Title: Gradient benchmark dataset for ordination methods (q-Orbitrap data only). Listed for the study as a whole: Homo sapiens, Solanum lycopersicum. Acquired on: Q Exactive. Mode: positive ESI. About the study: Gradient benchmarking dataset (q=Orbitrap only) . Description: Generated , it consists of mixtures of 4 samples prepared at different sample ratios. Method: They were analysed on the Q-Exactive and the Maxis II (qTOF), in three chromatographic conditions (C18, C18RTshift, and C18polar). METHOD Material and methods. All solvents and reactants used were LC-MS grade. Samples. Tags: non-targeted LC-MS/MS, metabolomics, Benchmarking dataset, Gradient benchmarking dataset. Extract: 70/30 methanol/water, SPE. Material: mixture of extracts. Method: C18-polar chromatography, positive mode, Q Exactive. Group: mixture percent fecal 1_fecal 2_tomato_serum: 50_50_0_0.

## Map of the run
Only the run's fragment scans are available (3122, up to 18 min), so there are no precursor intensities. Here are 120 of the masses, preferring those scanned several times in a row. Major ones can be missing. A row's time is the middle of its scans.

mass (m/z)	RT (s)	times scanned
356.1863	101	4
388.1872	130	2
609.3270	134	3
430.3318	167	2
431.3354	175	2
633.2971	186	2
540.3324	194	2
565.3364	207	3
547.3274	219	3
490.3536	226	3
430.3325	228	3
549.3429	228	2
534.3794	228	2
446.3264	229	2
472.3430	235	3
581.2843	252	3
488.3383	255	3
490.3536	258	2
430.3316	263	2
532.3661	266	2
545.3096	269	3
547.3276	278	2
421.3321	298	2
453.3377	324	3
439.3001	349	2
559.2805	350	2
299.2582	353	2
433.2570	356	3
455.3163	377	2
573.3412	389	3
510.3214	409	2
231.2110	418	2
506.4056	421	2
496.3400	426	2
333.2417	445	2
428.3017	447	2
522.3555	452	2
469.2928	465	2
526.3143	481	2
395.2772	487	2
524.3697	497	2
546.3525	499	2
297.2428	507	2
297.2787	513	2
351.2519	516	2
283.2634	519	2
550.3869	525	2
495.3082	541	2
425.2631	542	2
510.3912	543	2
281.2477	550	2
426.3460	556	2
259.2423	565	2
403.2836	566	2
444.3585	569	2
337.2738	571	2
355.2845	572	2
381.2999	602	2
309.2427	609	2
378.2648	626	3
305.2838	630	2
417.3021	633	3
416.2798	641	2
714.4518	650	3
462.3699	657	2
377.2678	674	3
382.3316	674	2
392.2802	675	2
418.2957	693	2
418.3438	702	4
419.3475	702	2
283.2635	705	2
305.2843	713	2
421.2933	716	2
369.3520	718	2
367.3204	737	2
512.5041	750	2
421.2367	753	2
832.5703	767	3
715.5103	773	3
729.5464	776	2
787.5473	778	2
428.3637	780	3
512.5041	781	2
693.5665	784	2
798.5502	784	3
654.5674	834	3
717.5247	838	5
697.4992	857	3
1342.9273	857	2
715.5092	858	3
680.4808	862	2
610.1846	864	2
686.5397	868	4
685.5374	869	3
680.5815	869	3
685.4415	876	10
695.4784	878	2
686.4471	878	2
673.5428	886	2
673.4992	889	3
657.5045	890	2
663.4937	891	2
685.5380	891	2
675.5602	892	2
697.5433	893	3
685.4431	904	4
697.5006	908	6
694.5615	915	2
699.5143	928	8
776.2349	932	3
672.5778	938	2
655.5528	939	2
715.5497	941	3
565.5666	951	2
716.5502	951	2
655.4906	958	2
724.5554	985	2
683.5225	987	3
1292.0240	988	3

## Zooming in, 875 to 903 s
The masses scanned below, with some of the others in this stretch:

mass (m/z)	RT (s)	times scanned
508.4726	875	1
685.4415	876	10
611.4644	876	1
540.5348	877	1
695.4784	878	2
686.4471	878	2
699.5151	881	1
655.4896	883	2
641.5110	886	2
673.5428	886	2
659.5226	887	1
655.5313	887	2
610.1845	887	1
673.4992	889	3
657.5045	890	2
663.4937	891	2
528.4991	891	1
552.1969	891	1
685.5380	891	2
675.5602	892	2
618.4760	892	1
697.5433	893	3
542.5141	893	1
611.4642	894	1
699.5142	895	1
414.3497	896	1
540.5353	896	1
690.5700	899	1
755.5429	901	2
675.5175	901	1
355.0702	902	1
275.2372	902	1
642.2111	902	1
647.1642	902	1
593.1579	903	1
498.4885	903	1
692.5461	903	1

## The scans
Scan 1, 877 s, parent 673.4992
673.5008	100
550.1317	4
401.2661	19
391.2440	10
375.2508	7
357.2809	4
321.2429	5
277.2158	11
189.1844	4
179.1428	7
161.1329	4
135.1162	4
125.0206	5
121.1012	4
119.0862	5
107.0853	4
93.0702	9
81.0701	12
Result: Fragments with one fitting formula: 161.1329 C12H17+, 107.0853 C8H11+, 93.0702 C7H9+, 81.0701 C6H9+.

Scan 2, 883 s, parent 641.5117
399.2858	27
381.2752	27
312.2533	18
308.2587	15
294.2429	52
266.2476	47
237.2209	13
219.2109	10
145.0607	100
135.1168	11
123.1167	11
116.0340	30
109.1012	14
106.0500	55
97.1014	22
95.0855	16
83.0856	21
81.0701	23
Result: C36H69N2O7+; most likely C36H68N2O7 as [M+H]+. No structure assigned. Likely class: Carboxylic acids and derivatives.
Chance of each structure for C36H68N2O7 [M+H]+: CC(C)CCCCCCCCCCCC(=O)OC(CCCCCCCCCCC(C)C)CC(=O)NCC(=O)NC(CO)C(=O)O (0.10) | Topostin D (D640), CCCCCCCCCCCCCC(CC(=O)NCC(=O)NC(CO)C(=O)O)OC(=O)CCCCCCCCCCCC(C)C (0.08) | none of these (0.82)
Peak formulas, by exact mass: 81.0701 C6H9+ | 83.0856 C6H11+ | 95.0855 C7H11+ | 97.1014 C7H13+ | 106.0500 C3H8NO3+ | 109.1012 C8H13+ | 116.0340 C4H6NO3+ | 123.1167 C9H15+ | 145.0607 C5H9N2O3+ | 219.2109 C16H27+ | 237.2209 C16H29O+ | 266.2476 C17H32NO+ | 294.2429 C18H32NO2+ | 308.2587 C19H34NO2+ | 312.2533 C18H34NO3+ | 381.2752 C21H37N2O4+ | 399.2858 C21H39N2O5+

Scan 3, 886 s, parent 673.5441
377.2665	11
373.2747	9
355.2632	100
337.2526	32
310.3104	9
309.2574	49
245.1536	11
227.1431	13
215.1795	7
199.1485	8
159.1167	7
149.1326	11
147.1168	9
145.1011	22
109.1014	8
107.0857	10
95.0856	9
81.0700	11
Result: C42H73O6+; most likely C42H72O6 as [M+H]+. No structure assigned. Likely class: Steroids and steroid derivatives.
Chance of each structure for C42H72O6 [M+H]+: CCCCCCC(O)CCCCCCCCCCC(=O)OC1CCC2(C)C(CCC3C2CC(=O)C2(C)C(C(C)CCC(=O)O)CCC32)C1 (in silico) (0.09) | CCCCCCCCC=CCCCCCCCC(=O)OC1CCC2(C)C(C1)CC(O)C1C2CC(O)C2(C)C(C(C)CCC(=O)O)CCC12 (0.03) | none of these (0.88)
Peak formulas, by exact mass: 81.0700 C6H9+ | 95.0856 C7H11+ | 107.0857 C8H11+ | 109.1014 C8H13+ | 145.1011 C11H13+ | 147.1168 C11H15+ | 149.1326 C11H17+ | 159.1167 C12H15+ | 199.1485 C15H19+ | 215.1795 C16H23+ | 227.1431 C16H19O+ | 245.1536 C16H21O2+ | 309.2574 C23H33+ | 337.2526 C24H33O+ | 355.2632 C24H35O2+ | 373.2747 C24H37O3+

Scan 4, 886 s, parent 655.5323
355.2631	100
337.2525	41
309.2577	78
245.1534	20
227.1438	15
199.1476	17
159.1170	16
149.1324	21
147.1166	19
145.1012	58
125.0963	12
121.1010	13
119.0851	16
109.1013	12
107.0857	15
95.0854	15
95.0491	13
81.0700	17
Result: Comes out with scan 3, and together they fit one molecule, C42H72O6, as [M+H]+ there and [M+H-H2O]+ here. So this ion is probably C42H71O5+.
Chance of each structure for C42H70O5 [M+H]+: 12-keto lithocholic acid-oleic acid, CCCCCCCCC=CCCCCCCCC(=O)OC1CCC2(C)C(CCC3C2CC(=O)C2(C)C(C(C)CCC(=O)O)CCC32)C1 (in silico) (0.15) | none of these (0.85)
Peak formulas, by exact mass: 81.0700 C6H9+ | 95.0491 C6H7O+ | 95.0854 C7H11+ | 107.0857 C8H11+ | 109.1013 C8H13+ | 119.0851 C9H11+ | 125.0963 C8H13O+ | 145.1012 C11H13+ | 147.1166 C11H15+ | 149.1324 C11H17+ | 159.1170 C12H15+ | 199.1476 C15H19+ | 227.1438 C16H19O+ | 245.1534 C16H21O2+ | 309.2577 C23H33+ | 337.2525 C24H33O+ | 355.2631 C24H35O2+

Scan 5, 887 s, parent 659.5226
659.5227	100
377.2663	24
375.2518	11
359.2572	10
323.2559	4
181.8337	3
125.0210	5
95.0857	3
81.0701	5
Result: Tentative composition C39H72NaO6+.
Peak formulas, by exact mass: 81.0701 C6H9+ | 95.0857 C7H11+ | 125.0210 C4H6NaO3+ | 323.2559 C18H36NaO3+ | 359.2572 C23H35O3+ | 375.2518 C21H36NaO4+ | 377.2663 C21H38NaO4+ | 659.5227 C39H72NaO6+ (precursor)

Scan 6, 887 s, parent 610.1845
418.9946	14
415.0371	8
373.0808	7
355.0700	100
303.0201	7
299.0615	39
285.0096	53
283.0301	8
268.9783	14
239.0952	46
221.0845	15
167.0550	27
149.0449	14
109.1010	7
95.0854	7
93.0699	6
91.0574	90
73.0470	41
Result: Reads as siloxane background ion.

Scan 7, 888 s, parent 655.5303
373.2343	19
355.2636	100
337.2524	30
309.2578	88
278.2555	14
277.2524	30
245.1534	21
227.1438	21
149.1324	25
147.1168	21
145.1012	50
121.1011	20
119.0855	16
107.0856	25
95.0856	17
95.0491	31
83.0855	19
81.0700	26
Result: Elutes with scan 3, and together they fit one molecule, C42H72O6, as [M+H]+ there and [M+H-H2O]+ here. That would make the ion C42H71O5+.
Chance of each structure for C42H70O5 [M+H]+: 12-keto lithocholic acid-oleic acid, CCCCCCCCC=CCCCCCCCC(=O)OC1CCC2(C)C(CCC3C2CC(=O)C2(C)C(C(C)CCC(=O)O)CCC32)C1 (in silico) (0.15) | none of these (0.85)
Peak formulas, by exact mass: 81.0700 C6H9+ | 83.0855 C6H11+ | 95.0491 C6H7O+ | 95.0856 C7H11+ | 107.0856 C8H11+ | 119.0855 C9H11+ | 145.1012 C11H13+ | 147.1168 C11H15+ | 149.1324 C11H17+ | 227.1438 C16H19O+ | 245.1534 C16H21O2+ | 277.2524 C19H33O+ | 309.2578 C23H33+ | 337.2524 C24H33O+ | 355.2636 C24H35O2+

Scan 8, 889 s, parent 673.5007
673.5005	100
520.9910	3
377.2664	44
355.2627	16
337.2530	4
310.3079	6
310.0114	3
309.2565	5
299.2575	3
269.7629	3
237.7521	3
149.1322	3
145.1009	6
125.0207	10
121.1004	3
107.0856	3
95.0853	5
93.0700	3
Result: Fragments with one fitting formula: 149.1322 C11H17+, 145.1009 C11H13+, 107.0856 C8H11+, 95.0853 C7H11+, 93.0700 C7H9+. Formula candidates: C39H70NaO7+ 0.10.

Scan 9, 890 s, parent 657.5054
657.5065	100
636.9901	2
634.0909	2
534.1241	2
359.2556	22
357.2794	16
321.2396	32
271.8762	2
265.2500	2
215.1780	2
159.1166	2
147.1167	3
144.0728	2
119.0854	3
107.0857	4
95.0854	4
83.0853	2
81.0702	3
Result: Tentative composition C39H70NaO6+.
Peak formulas, by exact mass: 81.0702 C6H9+ | 83.0853 C6H11+ | 95.0854 C7H11+ | 107.0857 C8H11+ | 119.0854 C9H11+ | 147.1167 C11H15+ | 159.1166 C12H15+ | 265.2500 C16H34NaO+ | 321.2396 C18H34NaO3+ | 357.2794 C24H37O2+ | 359.2556 C21H36NaO3+ | 657.5065 C39H70NaO6+ (precursor)

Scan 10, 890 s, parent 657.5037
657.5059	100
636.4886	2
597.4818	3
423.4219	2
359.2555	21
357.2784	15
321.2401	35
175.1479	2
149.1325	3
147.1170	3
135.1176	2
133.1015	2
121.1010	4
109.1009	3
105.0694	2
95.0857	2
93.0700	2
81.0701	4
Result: Tentative composition C39H70NaO6+.
Peak formulas, by exact mass: 81.0701 C6H9+ | 93.0700 C7H9+ | 95.0857 C7H11+ | 105.0694 C8H9+ | 109.1009 C8H13+ | 133.1015 C10H13+ | 147.1170 C11H15+ | 149.1325 C11H17+ | 175.1479 C13H19+ | 321.2401 C18H34NaO3+ | 357.2784 C24H37O2+ | 359.2555 C21H36NaO3+ | 657.5059 C39H70NaO6+ (precursor)

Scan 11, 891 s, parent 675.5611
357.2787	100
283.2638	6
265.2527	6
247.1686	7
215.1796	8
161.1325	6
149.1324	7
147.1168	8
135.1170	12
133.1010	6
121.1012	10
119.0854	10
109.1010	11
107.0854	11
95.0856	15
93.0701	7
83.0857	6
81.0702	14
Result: Fragments with one fitting formula: 161.1325 C12H17+, 149.1324 C11H17+, 147.1168 C11H15+, 133.1010 C10H13+, 119.0854 C9H11+, 109.1010 C8H13+, 107.0854 C8H11+, 95.0856 C7H11+, 93.0701 C7H9+, 83.0857 C6H11+, 81.0702 C6H9+. Formula candidates: C39H79O6S+ 0.10.

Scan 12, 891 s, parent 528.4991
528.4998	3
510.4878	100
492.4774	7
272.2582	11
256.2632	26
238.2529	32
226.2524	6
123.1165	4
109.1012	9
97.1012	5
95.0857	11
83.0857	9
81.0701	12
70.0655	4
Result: C32H66NO4+; most likely C32H65NO4 as [M+H]+. No structure assigned. Likely class: Sphingolipids.
Peak formulas, by exact mass: 70.0655 C4H8N+ | 81.0701 C6H9+ | 83.0857 C6H11+ | 95.0857 C7H11+ | 97.1012 C7H13+ | 109.1012 C8H13+ | 226.2524 C15H32N+ | 238.2529 C16H32N+ | 256.2632 C16H34NO+ | 272.2582 C16H34NO2+ | 492.4774 C32H62NO2+ loss of 2 H2O | 510.4878 C32H64NO3+ loss of H2O | 528.4998 C32H66NO4+ (precursor)

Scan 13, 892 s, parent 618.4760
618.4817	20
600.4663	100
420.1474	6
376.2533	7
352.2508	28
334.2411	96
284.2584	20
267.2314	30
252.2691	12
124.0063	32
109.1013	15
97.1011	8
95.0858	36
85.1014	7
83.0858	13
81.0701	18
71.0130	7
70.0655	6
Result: C34H68NO6S+; most likely C34H67NO6S as [M+H]+. No structure assigned. Likely class: Fatty Acyls.
Chance of each structure for C34H67NO6S [M+H]+: CC(C)CCCCCCCCCCCC(=O)CC(=O)NC(CS(=O)(=O)O)C(O)CCCCCCCCCCCC(C)C (in silico) (0.10) | none of these (0.90)
Peak formulas, by exact mass: 70.0655 C4H8N+ | 71.0130 C3H3O2+ | 81.0701 C6H9+ | 83.0858 C6H11+ | 85.1014 C6H13+ | 95.0858 C7H11+ | 97.1011 C7H13+ | 109.1013 C8H13+ | 124.0063 C2H6NO3S+ | 252.2691 C17H34N+ | 267.2314 C17H31O2+ | 284.2584 C17H34NO2+ | 334.2411 C17H36NO3S+ | 352.2508 C17H38NO4S+ | 600.4663 C34H66NO5S+ loss of H2O | 618.4817 C34H68NO6S+ (precursor)

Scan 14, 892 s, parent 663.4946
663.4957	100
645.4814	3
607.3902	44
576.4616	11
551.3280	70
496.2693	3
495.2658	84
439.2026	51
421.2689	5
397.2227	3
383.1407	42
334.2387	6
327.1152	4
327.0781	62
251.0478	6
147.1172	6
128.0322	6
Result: Tentative composition C36H68N2NaO7+. Another ion of the same compound would help confirm this. Much of the strong signal is not assigned to this ion.

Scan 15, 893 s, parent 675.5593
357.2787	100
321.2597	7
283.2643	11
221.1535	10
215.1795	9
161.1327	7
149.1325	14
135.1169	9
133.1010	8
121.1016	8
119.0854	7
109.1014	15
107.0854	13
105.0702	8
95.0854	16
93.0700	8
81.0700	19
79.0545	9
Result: Fragments with one fitting formula: 161.1327 C12H17+, 149.1325 C11H17+, 133.1010 C10H13+, 119.0854 C9H11+, 109.1014 C8H13+, 107.0854 C8H11+, 105.0702 C8H9+, 95.0854 C7H11+, 93.0700 C7H9+, 81.0700 C6H9+, 79.0545 C6H7+. Formula candidates: C41H76N2O3P+ 0.10.

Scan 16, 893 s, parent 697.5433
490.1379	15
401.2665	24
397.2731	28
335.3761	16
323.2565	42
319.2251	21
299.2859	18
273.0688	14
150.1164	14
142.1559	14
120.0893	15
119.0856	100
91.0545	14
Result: Fragments with one fitting formula: 119.0856 C9H11+, 91.0545 C7H7+.

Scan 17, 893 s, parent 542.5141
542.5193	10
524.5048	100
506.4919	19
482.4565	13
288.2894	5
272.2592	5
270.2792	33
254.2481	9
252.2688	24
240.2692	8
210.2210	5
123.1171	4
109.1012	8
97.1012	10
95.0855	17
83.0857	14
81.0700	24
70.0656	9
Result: C33H68NO4+; most likely C33H67NO4 as [M+H]+. No structure assigned. Likely class: Sphingolipids.
Peak formulas, by exact mass: 70.0656 C4H8N+ | 81.0700 C6H9+ | 83.0857 C6H11+ | 95.0855 C7H11+ | 97.1012 C7H13+ | 109.1012 C8H13+ | 210.2210 C14H28N+ | 240.2692 C16H34N+ | 252.2688 C17H34N+ | 254.2481 C16H32NO+ | 270.2792 C17H36NO+ | 272.2592 C16H34NO2+ | 288.2894 C17H38NO2+ | 482.4565 C30H60NO3+ loss of C3H8O | 506.4919 C33H64NO2+ loss of 2 H2O | 524.5048 C33H66NO3+ loss of H2O | 542.5193 C33H68NO4+ (precursor)

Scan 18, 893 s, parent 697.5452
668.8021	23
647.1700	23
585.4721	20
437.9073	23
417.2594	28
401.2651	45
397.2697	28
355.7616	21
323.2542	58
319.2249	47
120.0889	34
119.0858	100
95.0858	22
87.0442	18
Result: Fragments with one fitting formula: 119.0858 C9H11+, 95.0858 C7H11+, 87.0442 C4H7O2+.

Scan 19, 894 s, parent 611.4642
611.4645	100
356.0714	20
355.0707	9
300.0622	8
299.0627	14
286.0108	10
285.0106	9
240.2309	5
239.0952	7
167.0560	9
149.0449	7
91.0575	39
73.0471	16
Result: Tentative composition C37H64NaO5+. Another ion of the same compound would help confirm this.

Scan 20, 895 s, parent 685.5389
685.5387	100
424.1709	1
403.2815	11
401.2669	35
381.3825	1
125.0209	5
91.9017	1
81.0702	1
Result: Formula candidates: C41H74NaO6+ 0.12.

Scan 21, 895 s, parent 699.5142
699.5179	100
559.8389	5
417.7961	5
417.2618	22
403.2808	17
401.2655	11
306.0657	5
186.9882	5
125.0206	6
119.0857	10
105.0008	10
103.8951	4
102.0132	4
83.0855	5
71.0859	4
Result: Fragments with one fitting formula: 119.0857 C9H11+, 83.0855 C6H11+, 71.0859 C5H11+.

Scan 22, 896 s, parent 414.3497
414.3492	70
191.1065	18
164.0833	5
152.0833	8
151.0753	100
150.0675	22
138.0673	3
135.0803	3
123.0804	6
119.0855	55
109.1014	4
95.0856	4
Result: Fragments with one fitting formula: 123.0804 C8H11O+, 119.0855 C9H11+. Formula candidates: C24H49NO2P+ 0.21.

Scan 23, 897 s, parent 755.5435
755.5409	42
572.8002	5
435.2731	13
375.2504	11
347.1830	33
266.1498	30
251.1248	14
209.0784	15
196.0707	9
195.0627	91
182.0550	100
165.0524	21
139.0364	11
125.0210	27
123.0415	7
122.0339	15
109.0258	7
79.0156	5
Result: Formula candidates: C44H76NaO8+ 0.10.

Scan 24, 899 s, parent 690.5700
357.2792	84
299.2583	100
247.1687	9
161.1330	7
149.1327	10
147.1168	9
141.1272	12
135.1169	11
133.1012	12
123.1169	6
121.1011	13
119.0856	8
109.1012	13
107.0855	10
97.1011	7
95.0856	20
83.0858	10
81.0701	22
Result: C42H76NO6+; most likely C42H72O6 as [M+NH4]+. No structure assigned.
Peak formulas, by exact mass: 81.0701 C6H9+ | 83.0858 C6H11+ | 95.0856 C7H11+ | 97.1011 C7H13+ | 107.0855 C8H11+ | 109.1012 C8H13+ | 119.0856 C9H11+ | 123.1169 C9H15+ | 133.1012 C10H13+ | 141.1272 C9H17O+ | 147.1168 C11H15+ | 149.1327 C11H17+ | 161.1330 C12H17+ | 247.1687 C16H23O2+ | 299.2583 C18H35O3+ | 357.2792 C24H37O2+

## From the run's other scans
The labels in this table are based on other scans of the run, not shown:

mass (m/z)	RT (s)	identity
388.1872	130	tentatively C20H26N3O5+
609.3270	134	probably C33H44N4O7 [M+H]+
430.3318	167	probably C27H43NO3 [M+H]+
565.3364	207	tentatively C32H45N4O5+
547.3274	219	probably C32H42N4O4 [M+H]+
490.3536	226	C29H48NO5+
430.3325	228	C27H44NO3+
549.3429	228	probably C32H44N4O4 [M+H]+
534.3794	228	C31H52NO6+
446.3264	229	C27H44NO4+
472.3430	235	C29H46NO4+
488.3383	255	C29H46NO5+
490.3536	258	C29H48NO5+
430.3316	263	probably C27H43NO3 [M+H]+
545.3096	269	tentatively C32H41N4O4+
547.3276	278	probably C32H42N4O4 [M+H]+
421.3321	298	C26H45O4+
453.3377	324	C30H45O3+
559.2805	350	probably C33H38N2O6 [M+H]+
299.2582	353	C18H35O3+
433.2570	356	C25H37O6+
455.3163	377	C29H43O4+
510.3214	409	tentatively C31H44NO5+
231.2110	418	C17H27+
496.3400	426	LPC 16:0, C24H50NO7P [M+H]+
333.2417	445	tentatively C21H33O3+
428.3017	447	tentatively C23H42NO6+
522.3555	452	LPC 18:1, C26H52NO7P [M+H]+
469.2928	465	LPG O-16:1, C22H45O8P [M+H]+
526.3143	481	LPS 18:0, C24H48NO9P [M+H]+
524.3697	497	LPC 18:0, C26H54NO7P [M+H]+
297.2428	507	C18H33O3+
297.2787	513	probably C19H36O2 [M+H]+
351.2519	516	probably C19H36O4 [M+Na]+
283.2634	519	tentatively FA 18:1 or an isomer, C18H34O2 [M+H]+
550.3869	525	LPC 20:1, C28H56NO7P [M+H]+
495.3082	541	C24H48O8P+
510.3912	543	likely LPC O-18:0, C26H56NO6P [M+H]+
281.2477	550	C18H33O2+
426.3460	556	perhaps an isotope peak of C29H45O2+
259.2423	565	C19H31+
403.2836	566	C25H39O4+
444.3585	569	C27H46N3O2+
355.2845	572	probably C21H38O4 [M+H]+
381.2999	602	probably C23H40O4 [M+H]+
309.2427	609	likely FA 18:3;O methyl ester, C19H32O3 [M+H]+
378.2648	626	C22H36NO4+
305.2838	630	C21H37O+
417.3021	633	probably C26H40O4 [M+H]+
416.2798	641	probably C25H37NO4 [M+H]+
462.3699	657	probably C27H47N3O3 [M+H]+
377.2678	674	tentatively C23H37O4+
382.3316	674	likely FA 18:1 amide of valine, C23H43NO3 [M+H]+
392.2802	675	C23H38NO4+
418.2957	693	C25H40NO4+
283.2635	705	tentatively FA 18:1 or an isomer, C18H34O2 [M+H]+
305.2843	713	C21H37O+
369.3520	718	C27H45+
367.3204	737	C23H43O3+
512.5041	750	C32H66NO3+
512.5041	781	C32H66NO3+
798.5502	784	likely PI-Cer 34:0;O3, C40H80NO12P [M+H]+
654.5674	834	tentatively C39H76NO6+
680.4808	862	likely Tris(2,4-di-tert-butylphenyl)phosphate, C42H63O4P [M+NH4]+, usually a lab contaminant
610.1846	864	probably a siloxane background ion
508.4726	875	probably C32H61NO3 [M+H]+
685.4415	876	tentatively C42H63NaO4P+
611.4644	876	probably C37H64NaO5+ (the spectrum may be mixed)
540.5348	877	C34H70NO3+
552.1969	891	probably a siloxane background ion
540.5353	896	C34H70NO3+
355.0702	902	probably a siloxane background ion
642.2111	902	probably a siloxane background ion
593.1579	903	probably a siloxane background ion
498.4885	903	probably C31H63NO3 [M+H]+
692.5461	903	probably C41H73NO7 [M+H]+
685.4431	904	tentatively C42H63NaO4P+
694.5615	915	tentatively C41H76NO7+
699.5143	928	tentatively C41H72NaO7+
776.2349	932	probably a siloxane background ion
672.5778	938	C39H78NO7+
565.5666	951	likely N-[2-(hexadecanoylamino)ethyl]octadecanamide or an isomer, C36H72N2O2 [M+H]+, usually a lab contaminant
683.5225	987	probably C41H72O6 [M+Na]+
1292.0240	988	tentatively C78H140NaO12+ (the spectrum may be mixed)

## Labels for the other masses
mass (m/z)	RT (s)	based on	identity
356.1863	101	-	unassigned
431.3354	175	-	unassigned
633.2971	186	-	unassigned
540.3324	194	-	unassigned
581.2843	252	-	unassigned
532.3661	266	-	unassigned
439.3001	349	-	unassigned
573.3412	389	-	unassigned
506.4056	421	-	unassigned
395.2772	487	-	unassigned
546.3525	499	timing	probably [M+Na]+ of the molecule that gives 524.3697 (LPC 18:0)
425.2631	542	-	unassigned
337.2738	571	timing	probably [M+H-H2O]+ of the molecule that gives 355.2845 (C21H38O4)
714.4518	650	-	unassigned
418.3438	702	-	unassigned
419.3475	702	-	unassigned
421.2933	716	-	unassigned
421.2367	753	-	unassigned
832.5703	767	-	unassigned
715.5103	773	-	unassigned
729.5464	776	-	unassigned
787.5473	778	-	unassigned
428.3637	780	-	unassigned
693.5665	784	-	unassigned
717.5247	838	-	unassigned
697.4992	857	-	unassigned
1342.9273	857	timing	probably [2M+NH4]+ of the molecule that gives 680.4808 (likely Tris(2,4-di-tert-butylphenyl)phosphate), usually a lab contaminant
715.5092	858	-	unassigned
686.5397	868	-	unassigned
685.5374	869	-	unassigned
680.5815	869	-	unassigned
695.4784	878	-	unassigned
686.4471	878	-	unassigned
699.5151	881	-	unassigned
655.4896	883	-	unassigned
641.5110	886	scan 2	probably C36H68N2O7 [M+H]+
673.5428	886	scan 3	probably C42H72O6 [M+H]+
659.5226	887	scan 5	tentatively C39H72NaO6+
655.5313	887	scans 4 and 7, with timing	probably [M+H-H2O]+ of the molecule that gives 673.5428 (C42H72O6)
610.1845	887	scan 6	probably a siloxane background ion
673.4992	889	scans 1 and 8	unassigned
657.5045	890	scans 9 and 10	tentatively C39H70NaO6+
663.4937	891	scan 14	tentatively C36H68N2NaO7+ (the spectrum may be mixed)
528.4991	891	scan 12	probably C32H65NO4 [M+H]+
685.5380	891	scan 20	unassigned
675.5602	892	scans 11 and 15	unassigned
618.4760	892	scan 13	probably C34H67NO6S [M+H]+
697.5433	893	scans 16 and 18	unassigned
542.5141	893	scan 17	probably C33H67NO4 [M+H]+
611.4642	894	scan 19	tentatively C37H64NaO5+
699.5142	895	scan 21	unassigned
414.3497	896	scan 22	unassigned
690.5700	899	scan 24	probably C42H72O6 [M+NH4]+
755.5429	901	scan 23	unassigned
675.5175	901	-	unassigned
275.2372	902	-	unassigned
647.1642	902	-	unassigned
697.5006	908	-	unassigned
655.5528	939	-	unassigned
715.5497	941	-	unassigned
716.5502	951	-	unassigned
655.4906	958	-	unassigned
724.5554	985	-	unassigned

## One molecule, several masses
- At 497 s, 2 masses probably come from one molecule, LPC 18:0 (C26H54NO7P): 524.3697 [M+H]+ and 546.3525 [M+Na]+.
- At 572 s, 2 masses probably come from one molecule, C21H38O4: 355.2845 [M+H]+ and 337.2738 [M+H-H2O]+.
- At 862 s, 2 masses probably come from one molecule, likely Tris(2,4-di-tert-butylphenyl)phosphate (C42H63O4P), usually a lab contaminant: 680.4808 [M+NH4]+ and 1342.9273 [2M+NH4]+.
- At 886 s, 2 masses probably come from one molecule, C42H72O6: 673.5428 [M+H]+ and 655.5313 [M+H-H2O]+.